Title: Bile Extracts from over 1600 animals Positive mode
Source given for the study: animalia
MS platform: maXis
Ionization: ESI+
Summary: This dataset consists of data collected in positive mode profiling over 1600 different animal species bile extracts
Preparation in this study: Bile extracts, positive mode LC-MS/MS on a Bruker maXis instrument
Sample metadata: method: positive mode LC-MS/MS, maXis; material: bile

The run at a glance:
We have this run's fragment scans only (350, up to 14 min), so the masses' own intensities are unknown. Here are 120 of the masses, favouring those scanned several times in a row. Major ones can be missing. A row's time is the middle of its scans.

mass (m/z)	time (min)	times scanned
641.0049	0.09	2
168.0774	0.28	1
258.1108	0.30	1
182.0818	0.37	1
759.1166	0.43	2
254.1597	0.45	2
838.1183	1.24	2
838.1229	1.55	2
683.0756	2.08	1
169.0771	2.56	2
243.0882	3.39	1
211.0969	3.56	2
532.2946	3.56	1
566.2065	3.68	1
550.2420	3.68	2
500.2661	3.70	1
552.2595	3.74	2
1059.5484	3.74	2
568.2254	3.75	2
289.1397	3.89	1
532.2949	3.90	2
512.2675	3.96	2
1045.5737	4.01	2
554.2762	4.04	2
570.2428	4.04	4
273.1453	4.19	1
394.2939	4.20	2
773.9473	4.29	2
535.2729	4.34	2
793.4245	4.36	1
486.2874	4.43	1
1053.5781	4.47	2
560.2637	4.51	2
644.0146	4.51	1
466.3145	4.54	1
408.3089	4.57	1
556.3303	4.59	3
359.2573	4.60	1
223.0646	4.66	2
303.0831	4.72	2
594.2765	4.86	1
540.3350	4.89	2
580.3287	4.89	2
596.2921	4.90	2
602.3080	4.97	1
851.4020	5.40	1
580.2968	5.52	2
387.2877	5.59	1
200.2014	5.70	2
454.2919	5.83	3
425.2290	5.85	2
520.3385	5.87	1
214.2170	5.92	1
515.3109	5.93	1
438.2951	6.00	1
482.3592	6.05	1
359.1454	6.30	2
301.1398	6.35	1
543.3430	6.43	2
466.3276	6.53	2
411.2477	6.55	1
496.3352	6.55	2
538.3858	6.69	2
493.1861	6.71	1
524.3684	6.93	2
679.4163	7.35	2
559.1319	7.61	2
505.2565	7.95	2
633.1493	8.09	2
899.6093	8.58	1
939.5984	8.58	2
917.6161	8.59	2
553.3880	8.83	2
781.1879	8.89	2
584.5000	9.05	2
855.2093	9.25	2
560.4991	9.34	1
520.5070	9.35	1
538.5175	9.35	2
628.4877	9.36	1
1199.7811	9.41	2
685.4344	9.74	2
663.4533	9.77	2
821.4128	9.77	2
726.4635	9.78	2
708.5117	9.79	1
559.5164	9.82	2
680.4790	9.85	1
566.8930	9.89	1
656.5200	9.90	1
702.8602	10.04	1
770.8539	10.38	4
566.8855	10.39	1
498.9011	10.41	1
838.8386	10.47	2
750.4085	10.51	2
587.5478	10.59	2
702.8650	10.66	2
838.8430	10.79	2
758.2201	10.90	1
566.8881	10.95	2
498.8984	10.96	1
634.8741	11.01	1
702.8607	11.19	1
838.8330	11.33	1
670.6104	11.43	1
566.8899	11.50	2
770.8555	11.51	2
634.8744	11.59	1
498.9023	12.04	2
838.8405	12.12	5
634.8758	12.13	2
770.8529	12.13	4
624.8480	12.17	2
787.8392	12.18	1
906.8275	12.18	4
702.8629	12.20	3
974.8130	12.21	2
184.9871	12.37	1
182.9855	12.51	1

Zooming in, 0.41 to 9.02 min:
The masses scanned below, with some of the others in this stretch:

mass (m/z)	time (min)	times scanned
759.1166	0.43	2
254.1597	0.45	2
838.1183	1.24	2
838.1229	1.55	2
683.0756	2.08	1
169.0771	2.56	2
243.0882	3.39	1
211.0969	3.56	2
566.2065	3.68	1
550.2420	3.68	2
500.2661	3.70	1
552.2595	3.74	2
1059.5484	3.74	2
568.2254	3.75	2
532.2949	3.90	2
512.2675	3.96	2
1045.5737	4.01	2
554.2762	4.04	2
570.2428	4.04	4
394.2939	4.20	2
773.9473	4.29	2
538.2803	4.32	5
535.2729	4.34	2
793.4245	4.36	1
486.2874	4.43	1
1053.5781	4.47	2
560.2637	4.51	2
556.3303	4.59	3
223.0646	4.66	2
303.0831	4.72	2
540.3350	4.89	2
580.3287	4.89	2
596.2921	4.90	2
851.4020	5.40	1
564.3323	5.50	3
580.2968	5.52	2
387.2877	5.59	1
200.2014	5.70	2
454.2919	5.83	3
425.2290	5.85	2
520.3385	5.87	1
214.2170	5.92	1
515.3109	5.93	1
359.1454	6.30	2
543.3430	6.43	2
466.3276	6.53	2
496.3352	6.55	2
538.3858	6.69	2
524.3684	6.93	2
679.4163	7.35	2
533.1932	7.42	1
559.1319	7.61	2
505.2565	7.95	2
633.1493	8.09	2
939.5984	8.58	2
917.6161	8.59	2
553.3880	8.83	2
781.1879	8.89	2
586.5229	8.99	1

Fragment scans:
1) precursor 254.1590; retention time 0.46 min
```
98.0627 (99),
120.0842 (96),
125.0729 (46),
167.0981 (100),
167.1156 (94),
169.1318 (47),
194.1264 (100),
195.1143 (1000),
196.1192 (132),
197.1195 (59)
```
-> Tentative composition C11H20N5O2+. A better scan would help confirm this.

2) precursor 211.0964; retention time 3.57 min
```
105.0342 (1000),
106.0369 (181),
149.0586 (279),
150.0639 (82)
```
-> Likely 2-(2-Hydroxyethoxy)ethyl benzoate, O=C(OCCOCCO)c1ccccc1 (C11H14O4, [M+H]+). Confidence 0.74.
Candidates for C11H14O4 [M+H]+, with the chance of each: 2-(2-Hydroxyethoxy)ethyl benzoate, O=C(OCCOCCO)c1ccccc1 (74%); something else (26%)

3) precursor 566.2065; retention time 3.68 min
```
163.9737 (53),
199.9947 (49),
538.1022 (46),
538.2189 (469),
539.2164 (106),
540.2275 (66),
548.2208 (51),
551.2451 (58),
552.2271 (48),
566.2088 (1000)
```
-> Unknown.

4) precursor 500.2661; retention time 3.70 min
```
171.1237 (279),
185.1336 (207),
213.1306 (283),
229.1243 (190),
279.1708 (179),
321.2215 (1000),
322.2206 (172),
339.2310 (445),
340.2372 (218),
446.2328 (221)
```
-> Fragments: 339.2310 C23H31O2+, 321.2215 C23H29O+, 213.1306 C12H21OS+. Ion C25H42NO7S+, likely [M+H]+ of C25H41NO7S; structure open. Confidence 0.84.
Candidates for C25H41NO7S [M+H]+, with the chance of each: CC(CC(=O)NCCS(=O)(=O)O)C1CCC2C3C(=O)CC4CC(O)CCC4(C)C3CC(O)C12C (in silico) (21%); something else (79%)

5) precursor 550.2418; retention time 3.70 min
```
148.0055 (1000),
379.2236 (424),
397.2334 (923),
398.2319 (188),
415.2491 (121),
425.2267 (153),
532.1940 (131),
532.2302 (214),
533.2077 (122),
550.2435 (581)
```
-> Tentative composition C26H41NNaO8S+. A better scan would help confirm this. Confidence 0.76.

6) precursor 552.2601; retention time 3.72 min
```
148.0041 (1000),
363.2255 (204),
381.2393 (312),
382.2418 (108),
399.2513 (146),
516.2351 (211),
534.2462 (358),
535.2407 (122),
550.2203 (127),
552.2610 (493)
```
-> Ion C26H43NNaO8S+, likely [M+Na]+ of C26H43NO8S; structure open. Confidence 0.75.
Candidates for C26H43NO8S [M+Na]+, with the chance of each: CC(C=CC(=O)NCCS(=O)(=O)O)C1CCC2C3C(O)C(O)C4CC(O)CCC4(C)C3CC(O)C12C (8%); CC(CC(O)C(=O)NCCS(=O)(=O)O)C1CCC2C3C(=O)CC4CC(O)CCC4(C)C3CC(O)C12C (in silico) (4%); something else (88%)

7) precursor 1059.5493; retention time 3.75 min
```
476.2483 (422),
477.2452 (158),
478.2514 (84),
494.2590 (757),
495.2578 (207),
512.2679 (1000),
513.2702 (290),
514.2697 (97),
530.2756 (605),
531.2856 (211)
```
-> Elutes with scan 6, and together they fit one molecule, C26H43NO8S, as [M+Na]+ there and [2M+H]+ here. So this ion is probably C52H87N2O16S2+.

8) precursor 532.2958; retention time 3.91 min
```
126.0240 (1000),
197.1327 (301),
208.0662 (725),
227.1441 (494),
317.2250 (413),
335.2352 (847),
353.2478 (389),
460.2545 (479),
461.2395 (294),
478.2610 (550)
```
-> Ion C26H46NO8S+, likely [M+H]+ of C26H45NO8S; structure open. A better scan would help confirm this. Confidence 0.74.
Candidates for C26H45NO8S [M+H]+, with the chance of each: CC(CCC(=O)NCCS(=O)(=O)O)C1CCC2(O)C3C(O)CC4CC(O)CC(O)C4(C)C3CCC12C (8%); CC(CCC(=O)NCCS(=O)(=O)O)C1CCC2C3C(O)CC4C(O)C(O)CCC4(C)C3CC(O)C12C (5%); something else (87%)

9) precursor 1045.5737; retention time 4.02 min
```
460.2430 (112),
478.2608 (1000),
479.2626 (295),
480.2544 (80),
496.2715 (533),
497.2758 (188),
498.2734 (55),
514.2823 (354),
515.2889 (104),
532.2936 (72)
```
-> Tentative composition C52H89N2O15S2+. This ion alone may not settle the call. Confidence 0.64.

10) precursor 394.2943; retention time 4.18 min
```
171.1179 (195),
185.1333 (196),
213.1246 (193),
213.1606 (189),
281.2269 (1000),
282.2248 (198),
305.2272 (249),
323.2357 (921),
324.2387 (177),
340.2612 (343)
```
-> Tentative composition C23H40NO4+. Confidence 0.90.

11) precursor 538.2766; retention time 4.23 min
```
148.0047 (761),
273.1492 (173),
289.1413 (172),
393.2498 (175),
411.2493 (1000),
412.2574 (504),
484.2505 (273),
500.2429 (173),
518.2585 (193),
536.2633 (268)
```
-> Tentative composition C26H45NNaO7S+. A better scan would help confirm this. Confidence 0.88.

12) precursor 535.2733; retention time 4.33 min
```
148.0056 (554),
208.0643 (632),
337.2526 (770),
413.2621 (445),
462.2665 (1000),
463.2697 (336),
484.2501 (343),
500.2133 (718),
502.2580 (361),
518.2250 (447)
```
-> Tentative composition C27H44NaO7S+. This ion alone may not settle the call. Much of the strong signal is not assigned to this ion.

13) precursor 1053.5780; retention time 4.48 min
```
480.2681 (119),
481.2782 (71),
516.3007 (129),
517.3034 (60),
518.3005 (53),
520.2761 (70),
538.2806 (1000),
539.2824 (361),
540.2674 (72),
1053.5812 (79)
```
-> Composition C52H90N2NaO14S2+; not identified further. A better scan would help confirm this. Much of the strong signal is not assigned to this ion.

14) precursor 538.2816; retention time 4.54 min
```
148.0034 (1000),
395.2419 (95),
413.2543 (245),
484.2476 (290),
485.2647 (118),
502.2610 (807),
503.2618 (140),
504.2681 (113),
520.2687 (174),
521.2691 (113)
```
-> Likely Taurocholic acid, CC(CCC(=O)NCCS(=O)(=O)O)C1CCC2C3C(O)CC4CC(O)CCC4(C)C3CC(O)C12C or a close isomer (C26H45NO7S, [M+Na]+). Confidence 0.76. Likely class: Steroids and steroid derivatives. A better scan would help confirm this.
Candidates for C26H45NO7S [M+Na]+, with the chance of each: Taurocholic acid, CC(CCC(=O)NCCS(=O)(=O)O)C1CCC2C3C(O)CC4CC(O)CCC4(C)C3CC(O)C12C (18%); CC(CCC(=O)NCCS(=O)(=O)O)C1C(O)CC2C3C(O)CC4CC(O)CCC4(C)C3CCC21C (8%); CC(CCC(=O)NCCS(=O)(=O)O)C1CCC2C3C(O)CC4CC(O)CCC4(C)C3C(O)CC12C (4%); something else (70%)

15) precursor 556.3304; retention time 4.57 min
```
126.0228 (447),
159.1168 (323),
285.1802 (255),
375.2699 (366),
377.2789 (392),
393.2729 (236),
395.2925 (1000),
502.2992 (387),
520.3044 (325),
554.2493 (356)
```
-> Fragment formulas: 502.2992 C29H44NO4S+, 395.2925 C27H39O2+, 159.1168 C12H15+, 126.0228 C2H8NO3S+. Tentative composition C29H50NO7S+. Confidence 0.63.

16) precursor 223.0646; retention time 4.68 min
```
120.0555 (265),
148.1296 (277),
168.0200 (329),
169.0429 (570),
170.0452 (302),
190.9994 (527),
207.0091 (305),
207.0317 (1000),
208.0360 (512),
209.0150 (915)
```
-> Likely siloxane background ion. A better scan would help confirm this. Confidence 0.93.

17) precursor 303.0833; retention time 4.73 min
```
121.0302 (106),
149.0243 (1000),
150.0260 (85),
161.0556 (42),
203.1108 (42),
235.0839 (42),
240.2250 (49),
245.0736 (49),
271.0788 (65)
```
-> Tentative composition C16H15O6+. Confidence 0.69.

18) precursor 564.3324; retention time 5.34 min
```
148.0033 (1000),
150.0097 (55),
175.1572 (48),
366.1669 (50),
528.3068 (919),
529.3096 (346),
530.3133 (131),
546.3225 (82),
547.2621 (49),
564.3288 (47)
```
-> Ion C29H51NNaO6S+, likely [M+Na]+ of C29H51NO6S; structure open.

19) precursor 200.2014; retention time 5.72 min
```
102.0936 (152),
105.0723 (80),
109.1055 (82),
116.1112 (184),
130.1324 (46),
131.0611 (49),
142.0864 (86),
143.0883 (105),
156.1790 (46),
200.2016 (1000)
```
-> Composition C12H26NO+; not identified further. A better scan would help confirm this.

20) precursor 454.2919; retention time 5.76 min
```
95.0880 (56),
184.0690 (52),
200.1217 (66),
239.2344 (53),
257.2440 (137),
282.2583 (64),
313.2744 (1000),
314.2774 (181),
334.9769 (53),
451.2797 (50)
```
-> Composition C21H45NO7P+; not identified further. A better scan would help confirm this. Confidence 0.96.

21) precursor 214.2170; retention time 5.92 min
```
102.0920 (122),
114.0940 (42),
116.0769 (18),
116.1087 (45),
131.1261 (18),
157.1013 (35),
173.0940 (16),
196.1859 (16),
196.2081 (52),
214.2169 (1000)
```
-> Tentative composition C13H28NO+.

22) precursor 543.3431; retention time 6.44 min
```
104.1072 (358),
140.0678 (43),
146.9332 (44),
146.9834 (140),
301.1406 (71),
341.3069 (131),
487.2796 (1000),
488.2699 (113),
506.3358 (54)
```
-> Losses from the precursor: C4H8 to 487.2796. By mass alone: 104.1072 C5H14NO+. Commonly read as 104.1072 (choline), though other structures fit.

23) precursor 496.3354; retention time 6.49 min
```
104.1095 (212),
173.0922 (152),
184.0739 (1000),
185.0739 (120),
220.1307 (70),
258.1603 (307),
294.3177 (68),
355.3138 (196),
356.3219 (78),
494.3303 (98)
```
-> Tentative composition C24H51NO7P+. A better scan would help confirm this. Confidence 0.87.

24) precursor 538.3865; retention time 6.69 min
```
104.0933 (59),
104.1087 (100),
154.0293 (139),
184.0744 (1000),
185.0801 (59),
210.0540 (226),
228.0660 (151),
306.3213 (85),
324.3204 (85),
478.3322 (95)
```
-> Ion C27H57NO7P+, likely [M+H]+ of C27H56NO7P; structure open. Confidence 0.82.

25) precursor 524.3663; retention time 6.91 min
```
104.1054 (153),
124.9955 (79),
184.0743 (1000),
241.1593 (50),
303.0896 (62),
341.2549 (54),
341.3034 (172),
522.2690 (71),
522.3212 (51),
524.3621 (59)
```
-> Tentative composition C26H55NO7P+. A better scan would help confirm this. Confidence 0.81.

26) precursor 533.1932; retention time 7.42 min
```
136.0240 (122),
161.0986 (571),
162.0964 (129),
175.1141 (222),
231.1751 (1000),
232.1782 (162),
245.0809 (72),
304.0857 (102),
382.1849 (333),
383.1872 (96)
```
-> No confident match or formula.

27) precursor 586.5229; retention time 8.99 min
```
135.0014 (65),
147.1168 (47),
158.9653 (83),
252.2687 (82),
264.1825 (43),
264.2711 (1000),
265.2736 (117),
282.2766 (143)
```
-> Tentative composition C38H68NO3+. A better scan would help confirm this.

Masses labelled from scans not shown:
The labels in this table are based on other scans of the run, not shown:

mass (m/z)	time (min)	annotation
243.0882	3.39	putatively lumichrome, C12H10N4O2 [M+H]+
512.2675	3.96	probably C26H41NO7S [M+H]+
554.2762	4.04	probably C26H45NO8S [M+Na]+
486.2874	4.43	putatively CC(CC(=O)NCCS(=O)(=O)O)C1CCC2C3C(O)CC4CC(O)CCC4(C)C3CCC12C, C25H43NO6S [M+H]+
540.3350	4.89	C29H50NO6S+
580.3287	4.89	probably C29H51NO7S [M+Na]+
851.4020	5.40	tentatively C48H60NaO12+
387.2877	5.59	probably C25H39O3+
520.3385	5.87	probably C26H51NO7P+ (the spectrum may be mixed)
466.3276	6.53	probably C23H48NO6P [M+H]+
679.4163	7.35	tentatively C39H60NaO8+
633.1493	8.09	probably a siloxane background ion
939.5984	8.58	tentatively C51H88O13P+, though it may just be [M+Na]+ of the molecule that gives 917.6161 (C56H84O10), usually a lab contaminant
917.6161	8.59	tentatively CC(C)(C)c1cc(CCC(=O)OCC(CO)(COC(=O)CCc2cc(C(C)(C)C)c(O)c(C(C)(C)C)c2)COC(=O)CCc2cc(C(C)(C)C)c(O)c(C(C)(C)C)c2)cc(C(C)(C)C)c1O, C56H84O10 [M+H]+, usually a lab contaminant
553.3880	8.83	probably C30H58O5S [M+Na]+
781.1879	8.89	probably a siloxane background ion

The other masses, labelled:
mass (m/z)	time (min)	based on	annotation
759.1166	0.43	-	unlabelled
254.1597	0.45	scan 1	tentatively C11H20N5O2+
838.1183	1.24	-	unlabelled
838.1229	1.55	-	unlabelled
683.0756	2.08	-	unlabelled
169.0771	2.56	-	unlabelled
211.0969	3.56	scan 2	likely 2-(2-Hydroxyethoxy)ethyl benzoate, C11H14O4 [M+H]+, usually a lab contaminant
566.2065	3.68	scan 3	unlabelled
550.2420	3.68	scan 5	tentatively C26H41NNaO8S+
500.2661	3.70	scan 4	probably C25H41NO7S [M+H]+
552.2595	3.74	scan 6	probably C26H43NO8S [M+Na]+
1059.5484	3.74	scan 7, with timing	probably [2M+H]+ of the molecule that gives 552.2595 (C26H43NO8S)
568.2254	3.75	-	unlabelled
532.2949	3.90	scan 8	probably C26H45NO8S [M+H]+
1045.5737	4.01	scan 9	tentatively C52H89N2O15S2+
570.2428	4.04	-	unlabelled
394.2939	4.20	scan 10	tentatively C23H40NO4+
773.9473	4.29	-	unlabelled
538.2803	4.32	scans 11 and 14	likely Taurocholic acid or an isomer, C26H45NO7S [M+Na]+
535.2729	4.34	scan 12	tentatively C27H44NaO7S+ (the spectrum may be mixed)
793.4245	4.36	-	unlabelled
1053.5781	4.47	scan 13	probably C52H90N2NaO14S2+ (the spectrum may be mixed)
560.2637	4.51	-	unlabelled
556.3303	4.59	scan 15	tentatively C29H50NO7S+
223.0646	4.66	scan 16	probably a siloxane background ion
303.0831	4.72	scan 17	tentatively C16H15O6+
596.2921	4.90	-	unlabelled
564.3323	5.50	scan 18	probably C29H51NO6S [M+Na]+
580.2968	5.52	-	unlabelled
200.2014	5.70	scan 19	probably C12H26NO+
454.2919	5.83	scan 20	probably C21H45NO7P+
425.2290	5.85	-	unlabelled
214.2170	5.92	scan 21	tentatively C13H28NO+
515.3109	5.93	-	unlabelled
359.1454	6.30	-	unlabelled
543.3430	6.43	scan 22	unlabelled
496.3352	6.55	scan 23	tentatively C24H51NO7P+
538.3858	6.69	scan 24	probably C27H56NO7P [M+H]+
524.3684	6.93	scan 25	tentatively C26H55NO7P+
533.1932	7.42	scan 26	unlabelled
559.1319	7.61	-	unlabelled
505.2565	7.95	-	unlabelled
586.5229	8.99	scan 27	tentatively C38H68NO3+

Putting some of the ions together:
- At 3.74 min, 2 masses probably come from one molecule, C26H43NO8S: 552.2595 [M+Na]+ and 1059.5484 [2M+H]+.